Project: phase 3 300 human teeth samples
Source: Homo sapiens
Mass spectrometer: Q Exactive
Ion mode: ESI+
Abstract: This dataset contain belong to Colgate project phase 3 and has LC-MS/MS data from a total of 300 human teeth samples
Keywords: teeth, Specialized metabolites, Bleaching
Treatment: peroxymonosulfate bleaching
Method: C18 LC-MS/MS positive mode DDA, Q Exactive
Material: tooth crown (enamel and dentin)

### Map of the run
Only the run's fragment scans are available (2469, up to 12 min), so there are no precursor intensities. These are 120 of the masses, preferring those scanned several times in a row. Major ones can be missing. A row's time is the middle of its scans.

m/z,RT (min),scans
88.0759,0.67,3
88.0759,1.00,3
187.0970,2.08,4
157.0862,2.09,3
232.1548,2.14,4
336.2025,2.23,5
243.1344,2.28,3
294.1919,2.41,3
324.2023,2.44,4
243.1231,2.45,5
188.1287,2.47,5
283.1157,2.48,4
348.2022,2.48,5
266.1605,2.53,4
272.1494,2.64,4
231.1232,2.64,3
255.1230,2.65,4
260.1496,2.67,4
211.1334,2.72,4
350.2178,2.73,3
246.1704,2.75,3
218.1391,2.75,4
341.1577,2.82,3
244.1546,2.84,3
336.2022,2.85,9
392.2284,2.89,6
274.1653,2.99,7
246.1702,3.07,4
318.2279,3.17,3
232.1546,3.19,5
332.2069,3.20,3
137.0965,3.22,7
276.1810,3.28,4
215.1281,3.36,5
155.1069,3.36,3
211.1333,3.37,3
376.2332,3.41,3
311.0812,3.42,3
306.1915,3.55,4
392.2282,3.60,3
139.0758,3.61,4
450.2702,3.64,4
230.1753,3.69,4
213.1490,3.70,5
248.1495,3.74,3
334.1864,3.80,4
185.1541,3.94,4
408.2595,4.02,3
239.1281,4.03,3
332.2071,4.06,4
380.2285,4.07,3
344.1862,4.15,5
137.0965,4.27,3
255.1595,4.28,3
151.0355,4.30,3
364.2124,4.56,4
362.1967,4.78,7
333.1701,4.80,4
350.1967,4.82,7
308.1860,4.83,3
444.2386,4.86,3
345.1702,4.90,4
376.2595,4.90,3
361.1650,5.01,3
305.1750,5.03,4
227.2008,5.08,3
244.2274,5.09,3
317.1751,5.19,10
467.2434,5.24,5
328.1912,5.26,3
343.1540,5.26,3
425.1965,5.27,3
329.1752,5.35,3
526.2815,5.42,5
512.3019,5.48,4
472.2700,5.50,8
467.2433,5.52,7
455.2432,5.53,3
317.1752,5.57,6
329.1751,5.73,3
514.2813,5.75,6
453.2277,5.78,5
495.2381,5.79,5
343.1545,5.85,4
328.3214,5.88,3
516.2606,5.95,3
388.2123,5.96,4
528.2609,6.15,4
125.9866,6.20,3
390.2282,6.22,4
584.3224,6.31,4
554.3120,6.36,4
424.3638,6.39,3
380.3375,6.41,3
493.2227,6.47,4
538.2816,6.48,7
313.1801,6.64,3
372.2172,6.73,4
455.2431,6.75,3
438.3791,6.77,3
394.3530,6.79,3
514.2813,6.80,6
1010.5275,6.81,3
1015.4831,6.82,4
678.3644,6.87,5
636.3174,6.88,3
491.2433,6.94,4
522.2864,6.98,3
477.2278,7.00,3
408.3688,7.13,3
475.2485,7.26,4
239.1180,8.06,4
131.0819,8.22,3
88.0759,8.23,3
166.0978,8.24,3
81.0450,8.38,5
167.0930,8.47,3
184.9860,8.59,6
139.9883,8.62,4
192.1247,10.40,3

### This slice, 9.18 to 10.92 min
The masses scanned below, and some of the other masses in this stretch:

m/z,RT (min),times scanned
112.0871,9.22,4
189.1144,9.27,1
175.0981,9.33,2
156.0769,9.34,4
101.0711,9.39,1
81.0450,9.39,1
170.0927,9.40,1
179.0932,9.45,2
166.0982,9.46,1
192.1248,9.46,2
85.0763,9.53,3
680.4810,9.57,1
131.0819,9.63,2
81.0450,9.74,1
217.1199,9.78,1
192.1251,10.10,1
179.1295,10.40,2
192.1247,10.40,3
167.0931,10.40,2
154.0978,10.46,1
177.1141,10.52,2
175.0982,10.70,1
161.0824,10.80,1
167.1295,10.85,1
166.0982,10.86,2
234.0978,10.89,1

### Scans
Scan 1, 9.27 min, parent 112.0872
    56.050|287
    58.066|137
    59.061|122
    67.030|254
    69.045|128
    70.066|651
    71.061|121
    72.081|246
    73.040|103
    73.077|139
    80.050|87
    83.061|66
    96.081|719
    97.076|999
Ion C5H10N3+, likely [M+H]+ of C5H9N3; structure open.
Peaks: m/z 56.050 C3H6N+ (C2H4N2 lost); m/z 58.066 C3H8N+ (C2H2N2 lost); m/z 59.061 C2H7N2+ (C3H3N lost); m/z 67.030 C3H3N2+ (C2H7N lost); m/z 69.045 C3H5N2+ (C2H5N lost); m/z 70.066 C4H8N+ (CH2N2 lost); m/z 71.061 C3H7N2+ (C2H3N lost); m/z 72.081 C4H10N+ (CN2 lost); m/z 73.077 C3H9N2+ (C2HN lost); m/z 83.061 C4H7N2+ (CH3N lost)

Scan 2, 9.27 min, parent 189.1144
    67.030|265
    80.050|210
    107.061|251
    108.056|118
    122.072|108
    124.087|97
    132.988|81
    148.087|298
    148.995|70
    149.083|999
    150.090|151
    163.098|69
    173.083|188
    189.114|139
Tentative composition C10H13N4+. This scan alone may not settle the call.
Structure candidates for C10H12N4 [M+H]+, most likely first: 2,3,6,7-tetramethylpyrazino[2,3-b]pyrazine, Cc1nc2nc(C)c(C)nc2nc1C 0.14; Cc1cc(C)n2nc(C3CC3)nc2n1 (in silico) 0.03; none of these 0.83
Peaks: m/z 67.030 C3H3N2+ (C7H10N2 lost); m/z 80.050 C5H6N+ (C5H7N3 lost); m/z 107.061 C6H7N2+ (C4H6N2 lost); m/z 108.056 C5H6N3+ (C5H7N lost); m/z 122.072 C6H8N3+ (C4H5N lost); m/z 124.087 C6H10N3+ (C4H3N lost); m/z 148.087 C8H10N3+ (C2H3N lost); m/z 149.083 C7H9N4+ (C3H4 lost); m/z 150.090 C7H10N4+•; m/z 163.098 C8H11N4+ (C2H2 lost); m/z 173.083 C9H9N4+ (CH4 lost); m/z 189.114 C10H13N4+ (precursor)

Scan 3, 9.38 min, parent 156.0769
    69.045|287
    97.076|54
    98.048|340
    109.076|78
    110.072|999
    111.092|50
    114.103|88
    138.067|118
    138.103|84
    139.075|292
[M+H]+ of C6H9N3O2, probably histidine, NC(Cc1c[nH]cn1)C(=O)O.
Structure candidates for C6H9N3O2 [M+H]+, most likely first: histidine, NC(Cc1c[nH]cn1)C(=O)O 0.78; none of these 0.22
Peaks: m/z 69.045 C3H5N2+ (C3H5NO2 lost); m/z 97.076 C5H9N2+ (CHNO2 lost); m/z 110.072 C5H8N3+ histidine immonium; m/z 138.067 C6H8N3O+ (H2O lost); m/z 139.075 C6H9N3O+•

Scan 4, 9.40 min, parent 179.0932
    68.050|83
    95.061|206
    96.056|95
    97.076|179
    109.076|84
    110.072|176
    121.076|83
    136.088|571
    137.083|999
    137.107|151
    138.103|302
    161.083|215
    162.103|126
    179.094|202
Ion C8H11N4O+, likely [M+H]+ of C8H10N4O; structure open.
Peaks: m/z 68.050 C4H6N+ (C4H5N3O lost); m/z 95.061 C5H7N2+ (C3H4N2O lost); m/z 96.056 C4H6N3+ (C4H5NO lost); m/z 97.076 C5H9N2+ (C3H2N2O lost); m/z 109.076 C6H9N2+ (C2H2N2O lost); m/z 110.072 C5H8N3+ (C3H3NO lost); m/z 121.076 C7H9N2+ (CH2N2O lost); m/z 136.088 C7H10N3+ (HNCO lost); m/z 137.083 C6H9N4+ (C2H2O lost); m/z 161.083 C8H9N4+ (H2O lost); m/z 179.094 C8H11N4O+ (precursor)

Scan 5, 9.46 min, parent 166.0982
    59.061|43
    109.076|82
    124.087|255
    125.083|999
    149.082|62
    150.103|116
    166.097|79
Tentative composition C8H12N3O+. This scan alone may not settle the call.

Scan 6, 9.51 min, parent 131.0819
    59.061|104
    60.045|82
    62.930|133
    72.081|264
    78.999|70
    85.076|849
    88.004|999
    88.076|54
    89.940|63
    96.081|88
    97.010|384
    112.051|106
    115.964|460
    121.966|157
Tentative composition C5H11N2O2+. Much of the strong signal is not assigned to this ion.

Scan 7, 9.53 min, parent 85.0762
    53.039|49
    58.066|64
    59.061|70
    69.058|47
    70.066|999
Ion C4H9N2+, likely [M+H]+ of C4H8N2; structure open.

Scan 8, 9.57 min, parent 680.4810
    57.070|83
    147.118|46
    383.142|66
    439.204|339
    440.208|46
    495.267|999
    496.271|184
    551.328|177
[M+NH4]+ of C42H63O4P; a weak lead is Tris(2,4-di-tert-butylphenyl)phosphate, CC(C)(C)c1ccc(OP(=O)(Oc2ccc(C(C)(C)C)cc2C(C)(C)C)Oc2ccc(C(C)(C)C)cc2C(C)(C)C)c(C(C)(C)C)c1 or something close to it.
Structure candidates for C42H63O4P [M+NH4]+, most likely first: Tris(2,4-di-tert-butylphenyl)phosphate, CC(C)(C)c1ccc(OP(=O)(Oc2ccc(C(C)(C)C)cc2C(C)(C)C)Oc2ccc(C(C)(C)C)cc2C(C)(C)C)c(C(C)(C)C)c1 0.47; tris(3,5-ditert-butylphenyl) phosphate, CC(C)(C)c1cc(OP(=O)(Oc2cc(C(C)(C)C)cc(C(C)(C)C)c2)Oc2cc(C(C)(C)C)cc(C(C)(C)C)c2)cc(C(C)(C)C)c1 0.03; none of these 0.50
Peaks: m/z 57.070 C4H9+; m/z 147.118 C11H15+; m/z 383.142 C22H24O4P+; m/z 439.204 C26H32O4P+; m/z 495.267 C30H40O4P+ (C12H27N lost); m/z 551.328 C34H48O4P+ (C8H19N lost)

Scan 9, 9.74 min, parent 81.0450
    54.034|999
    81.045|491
Ion C4H5N2+, likely [M+H]+ of C4H4N2; structure open. This scan alone may not settle the call.
Structure candidates for C4H4N2 [M+H]+, most likely first: Pyrimidine, c1cncnc1 0.27; Pyrazine, c1cnccn1 0.21; Pyridazine, c1ccnnc1 0.09; none of these 0.43
Peaks: m/z 54.034 C3H4N+ (HCN lost); m/z 81.045 C4H5N2+ (precursor)

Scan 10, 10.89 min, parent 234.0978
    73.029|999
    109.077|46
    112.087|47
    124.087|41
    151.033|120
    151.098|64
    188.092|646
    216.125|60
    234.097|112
Neutral losses: CH2O2 to 188.092. Candidate ion formulas, none certain: C9H16NO6+ 0.70. The first would be C9H15NO6 as [M+H]+. Under C9H16NO6+: fragment formulas: 188.092 C8H14NO4+, 73.029 C3H5O2+.

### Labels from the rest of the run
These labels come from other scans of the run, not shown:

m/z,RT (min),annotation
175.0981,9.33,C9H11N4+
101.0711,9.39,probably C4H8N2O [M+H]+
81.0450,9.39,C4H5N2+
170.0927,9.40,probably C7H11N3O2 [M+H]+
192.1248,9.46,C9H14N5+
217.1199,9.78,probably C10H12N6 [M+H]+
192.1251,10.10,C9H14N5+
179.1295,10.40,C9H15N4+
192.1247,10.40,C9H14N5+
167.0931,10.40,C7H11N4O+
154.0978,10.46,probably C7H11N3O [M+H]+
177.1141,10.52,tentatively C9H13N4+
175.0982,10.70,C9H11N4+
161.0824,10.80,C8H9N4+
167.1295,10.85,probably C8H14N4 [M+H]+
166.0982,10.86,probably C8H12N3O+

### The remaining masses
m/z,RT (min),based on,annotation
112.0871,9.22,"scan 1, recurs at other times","probably C5H9N3 [M+H]+ (perhaps background, or a peak's tail)"
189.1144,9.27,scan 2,tentatively C10H13N4+
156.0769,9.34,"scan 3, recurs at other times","likely histidine, C6H9N3O2 [M+H]+ (perhaps background, or a peak's tail)"
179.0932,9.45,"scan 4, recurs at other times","probably C8H10N4O [M+H]+ (perhaps background, or a peak's tail)"
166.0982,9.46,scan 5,tentatively C8H12N3O+
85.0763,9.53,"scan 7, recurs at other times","probably C4H8N2 [M+H]+ (perhaps background, or a peak's tail)"
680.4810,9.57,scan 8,"tentatively Tris(2,4-di-tert-butylphenyl)phosphate or an isomer, C42H63O4P [M+NH4]+, usually a lab contaminant"
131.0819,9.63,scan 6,tentatively C5H11N2O2+ (the spectrum may be mixed)
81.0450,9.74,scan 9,probably C4H4N2 [M+H]+
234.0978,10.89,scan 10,unknown